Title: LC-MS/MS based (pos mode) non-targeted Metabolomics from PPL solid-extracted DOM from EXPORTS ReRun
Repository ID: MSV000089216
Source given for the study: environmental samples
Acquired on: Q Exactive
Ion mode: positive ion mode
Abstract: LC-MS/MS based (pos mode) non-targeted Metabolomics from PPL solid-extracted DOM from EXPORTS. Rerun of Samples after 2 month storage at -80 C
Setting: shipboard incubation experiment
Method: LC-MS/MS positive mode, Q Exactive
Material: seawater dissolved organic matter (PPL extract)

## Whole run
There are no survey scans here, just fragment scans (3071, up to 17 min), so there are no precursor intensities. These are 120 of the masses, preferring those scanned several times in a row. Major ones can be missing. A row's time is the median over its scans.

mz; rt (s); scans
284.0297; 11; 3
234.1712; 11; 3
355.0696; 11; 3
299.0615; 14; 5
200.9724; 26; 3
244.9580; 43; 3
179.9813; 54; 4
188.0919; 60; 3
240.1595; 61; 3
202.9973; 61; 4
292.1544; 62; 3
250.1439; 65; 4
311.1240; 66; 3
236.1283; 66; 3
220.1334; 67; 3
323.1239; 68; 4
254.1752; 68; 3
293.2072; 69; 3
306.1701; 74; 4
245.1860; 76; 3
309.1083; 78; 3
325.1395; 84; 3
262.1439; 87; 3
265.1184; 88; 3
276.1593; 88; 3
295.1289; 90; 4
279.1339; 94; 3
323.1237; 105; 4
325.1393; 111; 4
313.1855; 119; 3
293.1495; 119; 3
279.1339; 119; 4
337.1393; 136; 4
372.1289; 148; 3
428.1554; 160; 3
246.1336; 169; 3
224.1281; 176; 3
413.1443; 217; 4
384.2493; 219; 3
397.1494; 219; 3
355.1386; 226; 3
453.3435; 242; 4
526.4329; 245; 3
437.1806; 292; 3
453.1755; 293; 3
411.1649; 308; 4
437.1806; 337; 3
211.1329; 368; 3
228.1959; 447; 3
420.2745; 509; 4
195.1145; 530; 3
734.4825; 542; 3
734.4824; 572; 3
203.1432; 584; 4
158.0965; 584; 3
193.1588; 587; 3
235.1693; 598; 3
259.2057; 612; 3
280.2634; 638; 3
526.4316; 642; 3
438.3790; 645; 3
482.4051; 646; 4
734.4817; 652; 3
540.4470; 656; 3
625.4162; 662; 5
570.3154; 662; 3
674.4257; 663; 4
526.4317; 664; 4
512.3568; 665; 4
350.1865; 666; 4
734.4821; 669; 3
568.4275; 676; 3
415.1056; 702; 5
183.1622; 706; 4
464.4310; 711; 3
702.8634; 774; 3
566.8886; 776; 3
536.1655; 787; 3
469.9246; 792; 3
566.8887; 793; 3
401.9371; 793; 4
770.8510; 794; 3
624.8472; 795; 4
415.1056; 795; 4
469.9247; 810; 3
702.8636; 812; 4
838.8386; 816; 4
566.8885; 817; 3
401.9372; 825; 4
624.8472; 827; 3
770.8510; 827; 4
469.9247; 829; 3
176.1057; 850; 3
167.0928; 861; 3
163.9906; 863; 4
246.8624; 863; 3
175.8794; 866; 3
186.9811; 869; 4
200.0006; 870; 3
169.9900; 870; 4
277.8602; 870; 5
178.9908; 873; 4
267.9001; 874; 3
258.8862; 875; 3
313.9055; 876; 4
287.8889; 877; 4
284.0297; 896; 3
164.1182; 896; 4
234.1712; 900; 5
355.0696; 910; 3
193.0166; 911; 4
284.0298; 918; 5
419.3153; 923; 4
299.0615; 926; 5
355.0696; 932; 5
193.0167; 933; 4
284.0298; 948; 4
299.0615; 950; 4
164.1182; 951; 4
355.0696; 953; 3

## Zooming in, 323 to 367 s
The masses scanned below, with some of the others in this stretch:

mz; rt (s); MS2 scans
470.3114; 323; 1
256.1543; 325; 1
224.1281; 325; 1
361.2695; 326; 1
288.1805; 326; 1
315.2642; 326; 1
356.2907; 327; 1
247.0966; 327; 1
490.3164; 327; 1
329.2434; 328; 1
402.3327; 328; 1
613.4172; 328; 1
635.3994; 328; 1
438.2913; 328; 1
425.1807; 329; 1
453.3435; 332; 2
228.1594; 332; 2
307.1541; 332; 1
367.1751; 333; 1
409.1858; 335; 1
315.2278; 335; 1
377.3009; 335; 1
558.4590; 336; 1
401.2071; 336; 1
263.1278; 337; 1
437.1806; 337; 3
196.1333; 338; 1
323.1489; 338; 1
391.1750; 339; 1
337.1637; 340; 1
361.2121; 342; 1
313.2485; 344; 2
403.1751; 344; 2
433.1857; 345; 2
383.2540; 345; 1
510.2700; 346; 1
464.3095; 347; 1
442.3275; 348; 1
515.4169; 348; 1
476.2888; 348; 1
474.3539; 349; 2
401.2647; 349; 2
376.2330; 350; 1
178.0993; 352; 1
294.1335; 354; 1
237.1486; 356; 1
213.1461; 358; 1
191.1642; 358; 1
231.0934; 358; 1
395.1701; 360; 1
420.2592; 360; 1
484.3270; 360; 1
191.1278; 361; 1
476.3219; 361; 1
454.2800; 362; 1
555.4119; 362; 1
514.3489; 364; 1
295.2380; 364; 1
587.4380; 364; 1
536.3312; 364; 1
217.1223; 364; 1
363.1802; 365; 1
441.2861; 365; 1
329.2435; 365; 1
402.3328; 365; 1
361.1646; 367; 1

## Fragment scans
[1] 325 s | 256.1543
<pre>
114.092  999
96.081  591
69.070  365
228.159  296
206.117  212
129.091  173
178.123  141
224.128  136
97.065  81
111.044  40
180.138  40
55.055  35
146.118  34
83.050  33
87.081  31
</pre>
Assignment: The ion is C13H22NO4+. Estimated probability 1.00.
Peak formulas, by exact mass: 228.159 C12H22NO3+ (CO lost) | 224.128 C12H18NO3+ (CH4O lost) | 206.117 C12H16NO2+ | 178.123 C11H16NO+ (C2H6O3 lost) | 129.091 C7H13O2+ (C6H9NO2 lost) | 114.092 C6H12NO+ (C7H10O3 lost) | 111.044 C6H7O2+ (C7H15NO2 lost) | 97.065 C6H9O+ (C7H13NO3 lost) | 96.081 C6H10N+ (C7H12O4 lost) | 69.070 C5H9+ (C8H13NO4 lost)

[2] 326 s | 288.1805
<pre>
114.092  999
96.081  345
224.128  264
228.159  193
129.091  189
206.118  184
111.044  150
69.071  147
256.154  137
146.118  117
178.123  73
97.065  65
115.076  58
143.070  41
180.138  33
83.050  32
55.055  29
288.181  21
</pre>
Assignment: The ion is C14H26NO5+. Estimated probability 1.00. Likely class: Fatty Acyls.
Peak formulas, by exact mass: 288.181 C14H26NO5+ precursor | 256.154 C13H22NO4+ (CH4O lost) | 228.159 C12H22NO3+ (C2H4O2 lost) | 224.128 C12H18NO3+ | 206.118 C12H16NO2+ | 178.123 C11H16NO+ | 146.118 C7H16NO2+ (C7H10O3 lost) | 143.070 C7H11O3+ (C7H15NO2 lost) | 129.091 C7H13O2+ (C7H13NO3 lost) | 115.076 C6H11O2+ (C8H15NO3 lost) | 114.092 C6H12NO+ (C8H14O4 lost) | 111.044 C6H7O2+ (C8H19NO3 lost) | 97.065 C6H9O+ (C8H17NO4 lost) | 96.081 C6H10N+ (C8H16O5 lost) | 69.071 C5H9+

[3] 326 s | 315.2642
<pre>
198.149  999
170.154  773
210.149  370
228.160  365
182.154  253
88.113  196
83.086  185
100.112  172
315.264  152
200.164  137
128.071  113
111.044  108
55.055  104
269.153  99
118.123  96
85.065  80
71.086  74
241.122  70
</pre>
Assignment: C17H35N2O3+; most likely C17H34N2O3 as [M+H]+. No structure assigned. Estimated probability 0.95. Likely class: Fatty Acyls.
Chance of each structure for C17H34N2O3 [M+H]+: 0.17 CCCCCNC(=O)CCCCC(=O)NCCCCCCO (in silico) | 0.83 something else
Peak formulas, by exact mass: 315.264 C17H35N2O3+ precursor | 228.160 C12H22NO3+ (C5H13N lost) | 200.164 C11H22NO2+ (C6H13NO lost) | 198.149 C11H20NO2+ (C6H15NO lost) | 182.154 C11H20NO+ (C6H15NO2 lost) | 170.154 C10H20NO+ (C7H15NO2 lost) | 128.071 C6H10NO2+ (C11H25NO lost) | 118.123 C6H16NO+ (C11H19NO2 lost) | 111.044 C6H7O2+ | 100.112 C6H14N+ | 88.113 C5H14N+ | 85.065 C5H9O+ | 83.086 C6H11+ | 71.086 C5H11+ | 55.055 C4H7+

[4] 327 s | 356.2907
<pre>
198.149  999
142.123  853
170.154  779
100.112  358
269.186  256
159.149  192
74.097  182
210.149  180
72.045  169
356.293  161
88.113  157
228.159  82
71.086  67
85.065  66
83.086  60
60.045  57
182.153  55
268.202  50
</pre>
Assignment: The ion is C19H38N3O3+. Estimated probability 0.99.
Peak formulas, by exact mass: 356.293 C19H38N3O3+ precursor | 269.186 C14H25N2O3+ (C5H13N lost) | 228.159 C12H22NO3+ (C7H16N2 lost) | 210.149 C12H20NO2+ (C7H18N2O lost) | 198.149 C11H20NO2+ (C8H18N2O lost) | 182.153 C11H20NO+ (C8H18N2O2 lost) | 170.154 C10H20NO+ (C9H18N2O2 lost) | 159.149 C8H19N2O+ (C11H19NO2 lost) | 142.123 C8H16NO+ | 100.112 C6H14N+ | 88.113 C5H14N+ | 85.065 C5H9O+ | 83.086 C6H11+ | 74.097 C4H12N+ | 72.045 C3H6NO+ | 71.086 C5H11+ | 60.045 C2H6NO+

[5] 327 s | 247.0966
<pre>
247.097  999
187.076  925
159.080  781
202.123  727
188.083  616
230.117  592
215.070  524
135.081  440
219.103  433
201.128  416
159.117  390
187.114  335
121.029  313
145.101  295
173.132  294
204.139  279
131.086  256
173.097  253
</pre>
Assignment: The ion is C14H15O4+. Possibly formed in the source. Estimated probability 1.00.
Peak formulas, by exact mass: 247.097 C14H15O4+ precursor | 219.103 C13H15O3+ (CO lost) | 215.070 C13H11O3+ (CH4O lost) | 188.083 C12H12O2+• | 187.076 C12H11O2+ (C2H4O2 lost) | 173.097 C12H13O+ (C2H2O3 lost) | 159.117 C12H15+ (C2O4 lost) | 159.080 C11H11O+ (C3H4O3 lost) | 145.101 C11H13+ (C3H2O4 lost) | 135.081 C9H11O+ (C5H4O3 lost) | 131.086 C10H11+ (C4H4O4 lost) | 121.029 C7H5O2+ (C7H10O2 lost)

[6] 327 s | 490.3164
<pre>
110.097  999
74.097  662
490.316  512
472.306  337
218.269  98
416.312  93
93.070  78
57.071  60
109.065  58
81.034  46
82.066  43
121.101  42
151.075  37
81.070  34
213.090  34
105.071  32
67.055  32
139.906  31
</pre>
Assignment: The ion is C28H44NO6+. Estimated probability 0.93.
Peak formulas, by exact mass: 490.316 C28H44NO6+ precursor | 472.306 C28H42NO5+ (H2O lost) | 121.101 C9H13+ | 110.097 C7H12N+ | 109.065 C7H9O+ | 93.070 C7H9+ | 82.066 C5H8N+ | 81.034 C5H5O+ | 74.097 C4H12N+ | 57.071 C4H9+

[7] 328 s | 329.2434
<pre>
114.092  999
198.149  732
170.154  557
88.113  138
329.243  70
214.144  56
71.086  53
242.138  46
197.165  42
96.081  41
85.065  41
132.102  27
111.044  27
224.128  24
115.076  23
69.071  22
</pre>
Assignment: The ion is C17H33N2O4+. Estimated probability 1.00. Likely class: Fatty Acyls.
Peak formulas, by exact mass: 329.243 C17H33N2O4+ precursor | 242.138 C12H20NO4+ (C5H13N lost) | 214.144 C11H20NO3+ (C6H13NO lost) | 198.149 C11H20NO2+ (C6H13NO2 lost) | 197.165 C11H21N2O+ (C6H12O3 lost) | 170.154 C10H20NO+ (C7H13NO3 lost) | 114.092 C6H12NO+ | 96.081 C6H10N+ | 88.113 C5H14N+ | 85.065 C5H9O+ | 71.086 C5H11+

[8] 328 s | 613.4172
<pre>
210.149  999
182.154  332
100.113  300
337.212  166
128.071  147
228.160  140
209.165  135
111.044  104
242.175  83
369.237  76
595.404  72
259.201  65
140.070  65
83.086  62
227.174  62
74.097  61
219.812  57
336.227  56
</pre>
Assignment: C31H57N4O8+; most likely C31H56N4O8 as [M+H]+. No structure assigned. Estimated probability 0.90.
Peak formulas, by exact mass: 337.212 C18H29N2O4+ | 242.175 C13H24NO3+ | 228.160 C12H22NO3+ | 210.149 C12H20NO2+ | 209.165 C12H21N2O+ | 182.154 C11H20NO+ | 140.070 C7H10NO2+ | 128.071 C6H10NO2+ | 111.044 C6H7O2+ | 100.113 C6H14N+ | 83.086 C6H11+ | 74.097 C4H12N+

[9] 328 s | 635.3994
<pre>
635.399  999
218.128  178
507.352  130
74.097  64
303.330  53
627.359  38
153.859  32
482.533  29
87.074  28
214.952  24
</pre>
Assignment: Comes out with scan 8, and together they fit one molecule, C31H56N4O8, as [M+H]+ there and [M+Na]+ here. The ion is then C31H56N4NaO8+.
Peak formulas, by exact mass: 635.399 C31H56N4NaO8+ precursor | 507.352 C25H48N4NaO5+ (C6H8O3 lost) | 218.128 C10H17N3NaO+ | 74.097 C4H12N+

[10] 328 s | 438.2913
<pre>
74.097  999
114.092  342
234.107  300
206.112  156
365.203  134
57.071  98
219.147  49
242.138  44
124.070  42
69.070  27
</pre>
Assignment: By mass alone: 114.092 C6H12NO+, 74.097 C4H12N+. No confident formula. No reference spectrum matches.

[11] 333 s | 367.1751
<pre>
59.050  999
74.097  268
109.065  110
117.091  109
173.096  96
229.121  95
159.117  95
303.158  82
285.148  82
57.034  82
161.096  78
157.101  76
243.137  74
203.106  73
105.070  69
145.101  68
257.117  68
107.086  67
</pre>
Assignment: C19H27O7+; most likely C19H26O7 as [M+H]+. No structure assigned. Estimated probability 0.93.
Peak formulas, by exact mass: 285.148 C18H21O3+ | 203.106 C13H15O2+ (C6H12O5 lost) | 173.096 C12H13O+ (C7H14O6 lost) | 161.096 C11H13O+ | 159.117 C12H15+ | 157.101 C12H13+ | 145.101 C11H13+ | 117.091 C6H13O2+ | 109.065 C7H9O+ | 107.086 C8H11+ | 105.070 C8H9+ | 59.050 C3H7O+ | 57.034 C3H5O+

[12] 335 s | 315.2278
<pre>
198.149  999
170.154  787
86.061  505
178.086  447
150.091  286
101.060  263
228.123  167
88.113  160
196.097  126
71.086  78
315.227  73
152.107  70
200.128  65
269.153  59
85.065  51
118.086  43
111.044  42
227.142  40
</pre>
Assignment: C16H31N2O4+; most likely C16H30N2O4 as [M+H]+. No structure assigned. Estimated probability 0.98. Likely class: Carboxylic acids and derivatives.
Peak formulas, by exact mass: 315.227 C16H31N2O4+ precursor | 228.123 C11H18NO4+ (C5H13N lost) | 200.128 C10H18NO3+ (C6H13NO lost) | 198.149 C11H20NO2+ (C5H11NO2 lost) | 170.154 C10H20NO+ (C6H11NO3 lost) | 152.107 C9H14NO+ (C7H17NO3 lost) | 150.091 C9H12NO+ | 118.086 C5H12NO2+ (C11H19NO2 lost) | 111.044 C6H7O2+ | 101.060 C5H9O2+ | 88.113 C5H14N+ | 86.061 C4H8NO+ | 85.065 C5H9O+ | 71.086 C5H11+

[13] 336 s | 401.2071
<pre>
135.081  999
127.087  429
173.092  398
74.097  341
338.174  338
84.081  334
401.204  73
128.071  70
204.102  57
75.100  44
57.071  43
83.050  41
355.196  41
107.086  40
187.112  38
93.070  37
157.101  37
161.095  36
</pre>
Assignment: C22H29N2O5+; most likely C22H28N2O5 as [M+H]+. No structure assigned. Estimated probability 0.97.
Chance of each structure for C22H28N2O5 [M+H]+: 0.21 CC(C)(c1ccc(O)cc1)c1ccc(OC(=O)NCCCCC(N)C(=O)O)cc1 (in silico) | 0.79 something else
Peak formulas, by exact mass: 401.204 C22H29N2O5+ precursor | 204.102 C12H14NO2+ (C10H15NO3 lost) | 173.092 C7H13N2O3+ | 135.081 C9H11O+ | 128.071 C6H10NO2+ | 127.087 C6H11N2O+ | 107.086 C8H11+ | 84.081 C5H10N+ | 83.050 C5H7O+ | 74.097 C4H12N+ | 57.071 C4H9+

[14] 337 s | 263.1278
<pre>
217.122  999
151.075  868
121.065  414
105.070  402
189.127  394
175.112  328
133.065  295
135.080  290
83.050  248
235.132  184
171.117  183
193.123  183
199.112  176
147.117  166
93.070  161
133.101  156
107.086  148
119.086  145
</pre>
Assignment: The ion is C15H19O4+. Estimated probability 1.00.
Peak formulas, by exact mass: 217.122 C14H17O2+ (CH2O2 lost) | 199.112 C14H15O+ (CH2O2 + H2O lost) | 193.123 C12H17O2+ (C3H2O2 lost) | 189.127 C13H17O+ (C2H2O3 lost) | 175.112 C12H15O+ (C3H4O3 lost) | 171.117 C13H15+ (C2H4O4 lost) | 151.075 C9H11O2+ (C6H8O2 lost) | 147.117 C11H15+ (C4H4O4 lost) | 135.080 C9H11O+ (C6H8O3 lost) | 133.101 C10H13+ (C5H6O4 lost) | 133.065 C9H9O+ (C6H10O3 lost) | 121.065 C8H9O+ (C7H10O3 lost) | 119.086 C9H11+ (C6H8O4 lost) | 107.086 C8H11+ (C7H8O4 lost) | 105.070 C8H9+ (C7H10O4 lost) | 93.070 C7H9+ (C8H10O4 lost) | 83.050 C5H7O+ (C10H12O3 lost)

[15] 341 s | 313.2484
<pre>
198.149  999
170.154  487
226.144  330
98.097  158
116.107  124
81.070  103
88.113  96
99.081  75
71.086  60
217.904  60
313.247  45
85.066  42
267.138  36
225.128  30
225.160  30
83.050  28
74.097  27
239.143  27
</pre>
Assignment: C17H33N2O3+; most likely C17H32N2O3 as [M+H]+. No structure assigned. Estimated probability 0.84.
Chance of each structure for C17H32N2O3 [M+H]+: 0.11 CCCCCNC(=O)CCCCC(=O)NCCCCCC=O (in silico) | 0.89 something else
Peak formulas, by exact mass: 313.247 C17H33N2O3+ precursor | 226.144 C12H20NO3+ (C5H13N lost) | 198.149 C11H20NO2+ (C6H13NO lost) | 170.154 C10H20NO+ (C7H13NO2 lost) | 116.107 C6H14NO+ (C11H19NO2 lost) | 99.081 C6H11O+ | 98.097 C6H12N+ | 88.113 C5H14N+ | 85.066 C5H9O+ | 81.070 C6H9+ | 71.086 C5H11+

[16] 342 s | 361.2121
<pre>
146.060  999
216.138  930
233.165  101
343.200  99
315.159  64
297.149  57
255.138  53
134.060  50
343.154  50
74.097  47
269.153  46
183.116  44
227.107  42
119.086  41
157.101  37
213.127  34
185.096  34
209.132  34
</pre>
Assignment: C20H29N2O4+; most likely C20H28N2O4 as [M+H]+. No structure assigned. Estimated probability 0.84.
Peak formulas, by exact mass: 315.159 C19H23O4+ (CH6N2 lost) | 297.149 C19H21O3+ | 255.138 C17H19O2+ (C3H10N2O2 lost) | 233.165 C14H21N2O+ (C6H8O3 lost) | 227.107 C15H15O2+ (C5H14N2O2 lost) | 216.138 C14H18NO+ (C6H11NO3 lost) | 183.116 C14H15+ (C6H14N2O4 lost) | 146.060 C9H8NO+ | 134.060 C8H8NO+ | 119.086 C9H11+ | 74.097 C4H12N+

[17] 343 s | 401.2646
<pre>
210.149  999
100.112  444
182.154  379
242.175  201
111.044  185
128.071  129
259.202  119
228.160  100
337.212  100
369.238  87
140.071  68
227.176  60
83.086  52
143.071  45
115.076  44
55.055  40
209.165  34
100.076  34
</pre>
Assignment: C20H37N2O6+; most likely C20H36N2O6 as [M+H]+. No structure assigned. Estimated probability 1.00. Likely class: Fatty Acyls.
Chance of each structure for C20H36N2O6 [M+H]+: 0.24 COC(=O)CCCCC(=O)NCCCCCCNC(=O)CCCCC(=O)OC | 0.03 O=C(O)CCCCCC(=O)NCCCCCCNC(=O)CCCCCC(=O)O | 0.73 something else
Peak formulas, by exact mass: 337.212 C18H29N2O4+ | 259.202 C13H27N2O3+ (C7H10O3 lost) | 242.175 C13H24NO3+ (C7H13NO3 lost) | 228.160 C12H22NO3+ (C8H15NO3 lost) | 227.176 C12H23N2O2+ (C8H14O4 lost) | 210.149 C12H20NO2+ (C8H17NO4 lost) | 182.154 C11H20NO+ | 143.071 C7H11O3+ | 140.071 C7H10NO2+ | 128.071 C6H10NO2+ | 115.076 C6H11O2+ | 111.044 C6H7O2+ | 100.112 C6H14N+ | 83.086 C6H11+ | 55.055 C4H7+

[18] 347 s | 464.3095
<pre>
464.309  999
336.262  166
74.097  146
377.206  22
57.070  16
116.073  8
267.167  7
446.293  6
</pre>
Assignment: C23H43N3NaO5+; most likely C23H43N3O5 as [M+Na]+. No structure assigned. This ion alone may not settle the call. Estimated probability 0.90.
Peak formulas, by exact mass: 464.309 C23H43N3NaO5+ precursor | 377.206 C18H30N2NaO5+ (C5H13N lost) | 336.262 C17H35N3NaO2+ (C6H8O3 lost) | 74.097 C4H12N+ | 57.070 C4H9+

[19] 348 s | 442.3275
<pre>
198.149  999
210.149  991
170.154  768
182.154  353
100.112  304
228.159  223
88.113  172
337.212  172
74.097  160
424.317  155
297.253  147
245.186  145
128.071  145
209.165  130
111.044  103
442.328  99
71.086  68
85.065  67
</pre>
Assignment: Comes out with scan 18, and the two masses fit one molecule, C23H43N3O5, as [M+Na]+ there and [M+H]+ here. That would make the ion C23H44N3O5+.
Peak formulas, by exact mass: 442.328 C23H44N3O5+ precursor | 245.186 C12H25N2O3+ (C11H19NO2 lost) | 228.159 C12H22NO3+ | 210.149 C12H20NO2+ | 209.165 C12H21N2O+ | 198.149 C11H20NO2+ | 182.154 C11H20NO+ | 170.154 C10H20NO+ | 128.071 C6H10NO2+ | 111.044 C6H7O2+ | 100.112 C6H14N+ | 88.113 C5H14N+ | 85.065 C5H9O+ | 74.097 C4H12N+ | 71.086 C5H11+

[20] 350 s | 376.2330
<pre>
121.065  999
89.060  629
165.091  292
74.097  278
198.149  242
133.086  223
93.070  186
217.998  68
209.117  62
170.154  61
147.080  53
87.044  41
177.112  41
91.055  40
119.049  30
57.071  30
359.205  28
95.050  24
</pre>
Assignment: The ion is C18H34NO7+. Estimated probability 1.00. Likely class: Phenol ethers.
Peak formulas, by exact mass: 198.149 C11H20NO2+ (C7H14O5 lost) | 177.112 C8H17O4+ (C10H17NO3 lost) | 170.154 C10H20NO+ | 165.091 C10H13O2+ | 147.080 C10H11O+ | 133.086 C6H13O3+ | 121.065 C8H9O+ | 93.070 C7H9+ | 89.060 C4H9O2+ | 87.044 C4H7O2+

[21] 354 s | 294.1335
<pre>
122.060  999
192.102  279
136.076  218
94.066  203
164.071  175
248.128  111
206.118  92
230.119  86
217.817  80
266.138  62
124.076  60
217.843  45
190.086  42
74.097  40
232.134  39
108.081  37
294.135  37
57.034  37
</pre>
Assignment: The ion is C15H20NO5+. Estimated probability 1.00.
Peak formulas, by exact mass: 294.135 C15H20NO5+ precursor | 230.119 C14H16NO2+ (CH2O2 + H2O lost) | 206.118 C12H16NO2+ (C3H4O3 lost) | 192.102 C11H14NO2+ (C4H6O3 lost) | 190.086 C11H12NO2+ (C4H8O3 lost) | 164.071 C9H10NO2+ (C6H10O3 lost) | 136.076 C8H10NO+ (C7H10O4 lost) | 124.076 C7H10NO+ (C8H10O4 lost) | 122.060 C7H8NO+ (C8H12O4 lost) | 94.066 C6H8N+ | 74.097 C4H12N+

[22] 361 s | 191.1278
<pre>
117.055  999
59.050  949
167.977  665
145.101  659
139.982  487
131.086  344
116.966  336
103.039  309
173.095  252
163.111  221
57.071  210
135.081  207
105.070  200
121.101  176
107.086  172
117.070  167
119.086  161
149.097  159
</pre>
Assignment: C9H19O4+; most likely C9H18O4 as [M+H]+. No structure assigned.

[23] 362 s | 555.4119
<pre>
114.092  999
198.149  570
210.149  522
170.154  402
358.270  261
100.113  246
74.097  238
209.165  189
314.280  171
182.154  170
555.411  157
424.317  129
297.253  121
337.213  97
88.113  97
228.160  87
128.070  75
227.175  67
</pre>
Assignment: C29H55N4O6+; most likely C29H54N4O6 as [M+H]+. No structure assigned. Estimated probability 0.99. Likely class: Fatty Acyls.
Peak formulas, by exact mass: 555.411 C29H55N4O6+ precursor | 424.317 C23H42N3O4+ (C6H13NO2 lost) | 358.270 C18H36N3O4+ (C11H19NO2 lost) | 337.213 C18H29N2O4+ | 314.280 C17H36N3O2+ | 228.160 C12H22NO3+ | 227.175 C12H23N2O2+ | 210.149 C12H20NO2+ | 209.165 C12H21N2O+ | 198.149 C11H20NO2+ | 182.154 C11H20NO+ | 170.154 C10H20NO+ | 128.070 C6H10NO2+ | 114.092 C6H12NO+ | 100.113 C6H14N+ | 88.113 C5H14N+ | 74.097 C4H12N+

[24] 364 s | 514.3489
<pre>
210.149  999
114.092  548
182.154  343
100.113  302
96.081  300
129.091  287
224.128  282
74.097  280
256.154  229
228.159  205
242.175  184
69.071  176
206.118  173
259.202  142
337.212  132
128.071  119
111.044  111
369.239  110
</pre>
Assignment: C26H48N3O7+; most likely C26H47N3O7 as [M+H]+. No structure assigned. Estimated probability 0.99. Likely class: Fatty Acyls.
Chance of each structure for C26H47N3O7 [M+H]+: 0.46 COC(=O)CCCCCNC(=O)CCCCCNC(=O)CCCCCNC(=O)CCCCC(=O)OC | 0.54 something else
Peak formulas, by exact mass: 369.239 C19H33N2O5+ (C7H15NO2 lost) | 259.202 C13H27N2O3+ | 256.154 C13H22NO4+ | 242.175 C13H24NO3+ | 228.159 C12H22NO3+ | 224.128 C12H18NO3+ | 210.149 C12H20NO2+ | 206.118 C12H16NO2+ | 182.154 C11H20NO+ | 129.091 C7H13O2+ | 128.071 C6H10NO2+ | 114.092 C6H12NO+ | 111.044 C6H7O2+ | 100.113 C6H14N+ | 96.081 C6H10N+ | 74.097 C4H12N+ | 69.071 C5H9+

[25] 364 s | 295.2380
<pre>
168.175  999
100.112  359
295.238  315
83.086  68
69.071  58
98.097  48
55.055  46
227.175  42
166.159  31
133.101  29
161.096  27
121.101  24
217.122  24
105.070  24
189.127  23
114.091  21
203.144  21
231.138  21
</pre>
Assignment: The ion is C17H31N2O2+. Estimated probability 0.99.
Peak formulas, by exact mass: 295.238 C17H31N2O2+ precursor | 168.175 C11H22N+ (C6H9NO2 lost) | 100.112 C6H14N+ (C11H17NO2 lost) | 98.097 C6H12N+ (C11H19NO2 lost) | 83.086 C6H11+ | 69.071 C5H9+ | 55.055 C4H7+

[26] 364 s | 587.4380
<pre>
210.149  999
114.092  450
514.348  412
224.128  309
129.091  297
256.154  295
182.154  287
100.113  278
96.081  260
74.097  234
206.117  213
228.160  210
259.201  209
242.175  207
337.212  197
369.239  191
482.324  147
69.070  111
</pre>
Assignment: C30H59N4O7+; most likely C30H55N3O7 as [M+NH4]+. No structure assigned. Estimated probability 0.80.
Peak formulas, by exact mass: 482.324 C27H46O7+• | 369.239 C19H33N2O5+ | 259.201 C13H27N2O3+ | 256.154 C13H22NO4+ | 242.175 C13H24NO3+ | 228.160 C12H22NO3+ | 224.128 C12H18NO3+ | 210.149 C12H20NO2+ | 206.117 C12H16NO2+ | 182.154 C11H20NO+ | 129.091 C7H13O2+ | 114.092 C6H12NO+ | 100.113 C6H14N+ | 96.081 C6H10N+ | 74.097 C4H12N+ | 69.070 C5H9+

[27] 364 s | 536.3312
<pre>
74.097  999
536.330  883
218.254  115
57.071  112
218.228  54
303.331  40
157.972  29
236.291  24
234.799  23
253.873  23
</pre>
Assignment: Comes out with scan 24, and the two masses fit one molecule, C26H47N3O7, as [M+H]+ there and [M+Na]+ here. Tentatively COC(=O)CCCCCNC(=O)CCCCCNC(=O)CCCCCNC(=O)CCCCC(=O)OC or a related isomer (C26H47N3O7, [M+Na]+). Estimated probability 0.51. Likely class: Fatty Acyls. This ion alone may not settle the call.
Peak formulas, by exact mass: 536.330 C26H47N3NaO7+ precursor | 74.097 C4H12N+ | 57.071 C4H9+

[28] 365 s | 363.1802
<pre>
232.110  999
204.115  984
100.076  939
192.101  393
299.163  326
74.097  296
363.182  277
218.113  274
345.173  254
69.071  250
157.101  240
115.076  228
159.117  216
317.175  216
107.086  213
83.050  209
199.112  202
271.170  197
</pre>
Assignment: C20H27O6+; most likely C20H26O6 as [M+H]+. No structure assigned. Estimated probability 0.86.
Peak formulas, by exact mass: 363.182 C20H27O6+ precursor | 317.175 C19H25O4+ (CH2O2 lost) | 271.170 C18H23O2+ (C2H4O4 lost) | 232.110 C14H16O3+• | 204.115 C13H16O2+• | 199.112 C14H15O+ (C6H12O5 lost) | 159.117 C12H15+ | 157.101 C12H13+ | 115.076 C6H11O2+ | 107.086 C8H11+ | 83.050 C5H7O+ | 69.071 C5H9+

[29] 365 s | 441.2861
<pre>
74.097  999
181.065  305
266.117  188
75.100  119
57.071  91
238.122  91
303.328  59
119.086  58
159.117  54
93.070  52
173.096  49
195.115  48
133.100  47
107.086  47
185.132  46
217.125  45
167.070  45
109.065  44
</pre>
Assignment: By mass alone: 119.086 C9H11+, 93.070 C7H9+, 74.097 C4H12N+. Candidate ion formulas, none certain: C25H37N4O3+, score 0.22. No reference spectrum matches.

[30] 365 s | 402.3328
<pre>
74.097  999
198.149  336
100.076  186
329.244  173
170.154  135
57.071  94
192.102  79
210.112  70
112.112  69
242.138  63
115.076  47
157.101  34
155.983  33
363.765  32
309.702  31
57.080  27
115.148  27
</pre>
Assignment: By mass alone: 170.154 C10H20NO+, 112.112 C7H14N+, 100.076 C5H10NO+, 74.097 C4H12N+. Candidate ion formulas, none certain: C21H44N3O4+, score 0.17. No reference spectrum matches.

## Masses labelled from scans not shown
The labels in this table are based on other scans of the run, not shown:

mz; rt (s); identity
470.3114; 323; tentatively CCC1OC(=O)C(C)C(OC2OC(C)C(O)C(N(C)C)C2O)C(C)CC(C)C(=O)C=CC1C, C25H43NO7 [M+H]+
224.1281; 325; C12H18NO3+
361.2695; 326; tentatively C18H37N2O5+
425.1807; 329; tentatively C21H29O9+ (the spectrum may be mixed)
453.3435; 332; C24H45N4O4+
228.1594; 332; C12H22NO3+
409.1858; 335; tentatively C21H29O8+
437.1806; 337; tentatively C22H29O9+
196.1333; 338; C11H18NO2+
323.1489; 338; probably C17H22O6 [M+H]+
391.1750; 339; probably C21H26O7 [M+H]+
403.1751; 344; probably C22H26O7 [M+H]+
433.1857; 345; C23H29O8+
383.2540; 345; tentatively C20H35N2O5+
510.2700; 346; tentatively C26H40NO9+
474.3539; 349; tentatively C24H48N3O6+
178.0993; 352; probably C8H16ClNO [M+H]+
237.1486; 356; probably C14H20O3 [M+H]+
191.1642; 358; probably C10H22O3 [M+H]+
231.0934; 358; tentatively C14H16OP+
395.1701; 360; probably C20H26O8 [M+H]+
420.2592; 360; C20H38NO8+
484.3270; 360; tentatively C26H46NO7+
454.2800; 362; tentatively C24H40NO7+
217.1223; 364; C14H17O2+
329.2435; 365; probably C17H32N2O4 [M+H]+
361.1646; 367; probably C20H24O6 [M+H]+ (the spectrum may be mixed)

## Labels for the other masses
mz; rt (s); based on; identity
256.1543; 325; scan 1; C13H22NO4+
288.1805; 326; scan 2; C14H26NO5+
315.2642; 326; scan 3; probably C17H34N2O3 [M+H]+
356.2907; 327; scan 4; C19H38N3O3+
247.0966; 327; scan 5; C14H15O4+
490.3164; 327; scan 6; C28H44NO6+
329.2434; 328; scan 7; C17H33N2O4+
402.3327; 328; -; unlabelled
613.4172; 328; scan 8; probably C31H56N4O8 [M+H]+
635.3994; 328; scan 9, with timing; probably [M+Na]+ of the molecule that gives 613.4172 (C31H56N4O8)
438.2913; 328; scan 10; unlabelled
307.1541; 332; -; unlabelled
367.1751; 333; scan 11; probably C19H26O7 [M+H]+
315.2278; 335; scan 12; probably C16H30N2O4 [M+H]+
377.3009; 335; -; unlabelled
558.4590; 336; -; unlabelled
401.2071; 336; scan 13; probably C22H28N2O5 [M+H]+
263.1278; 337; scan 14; C15H19O4+
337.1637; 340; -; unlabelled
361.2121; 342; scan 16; probably C20H28N2O4 [M+H]+
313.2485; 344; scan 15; probably C17H32N2O3 [M+H]+
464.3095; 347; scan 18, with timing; probably [M+Na]+ of the molecule that gives 442.3275 (C23H43N3O5)
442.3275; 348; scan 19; probably C23H43N3O5 [M+H]+
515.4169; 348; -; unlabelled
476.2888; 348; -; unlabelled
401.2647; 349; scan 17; probably C20H36N2O6 [M+H]+
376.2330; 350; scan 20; C18H34NO7+
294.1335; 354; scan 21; C15H20NO5+
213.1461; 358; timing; probably [M+Na]+ of the molecule that gives 191.1642 (C10H22O3)
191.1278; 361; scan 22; probably C9H18O4 [M+H]+
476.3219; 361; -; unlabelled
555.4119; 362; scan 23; probably C29H54N4O6 [M+H]+
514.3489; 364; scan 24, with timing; probably [M+H]+ of the molecule that gives 536.3312 (C26H47N3O7), usually a lab contaminant
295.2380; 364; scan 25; C17H31N2O2+
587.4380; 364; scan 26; probably C30H55N3O7 [M+NH4]+
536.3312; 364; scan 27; tentatively COC(=O)CCCCCNC(=O)CCCCCNC(=O)CCCCCNC(=O)CCCCC(=O)OC or an isomer, C26H47N3O7 [M+Na]+, usually a lab contaminant
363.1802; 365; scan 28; probably C20H26O6 [M+H]+
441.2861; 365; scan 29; unlabelled
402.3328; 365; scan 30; unlabelled

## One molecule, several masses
- At 328 s, 2 masses probably come from one molecule, C31H56N4O8: 613.4172 [M+H]+ and 635.3994 [M+Na]+.
- At 348 s, 2 masses probably come from one molecule, C23H43N3O5: 442.3275 [M+H]+ and 464.3095 [M+Na]+.
- At 358 s, 2 masses probably come from one molecule, C10H22O3: 191.1642 [M+H]+ and 213.1461 [M+Na]+.
- At 364 s, 2 masses probably come from one molecule, tentatively COC(=O)CCCCCNC(=O)CCCCCNC(=O)CCCCCNC(=O)CCCCC(=O)OC or an isomer (C26H47N3O7), usually a lab contaminant: 536.3312 [M+Na]+ and 514.3489 [M+H]+.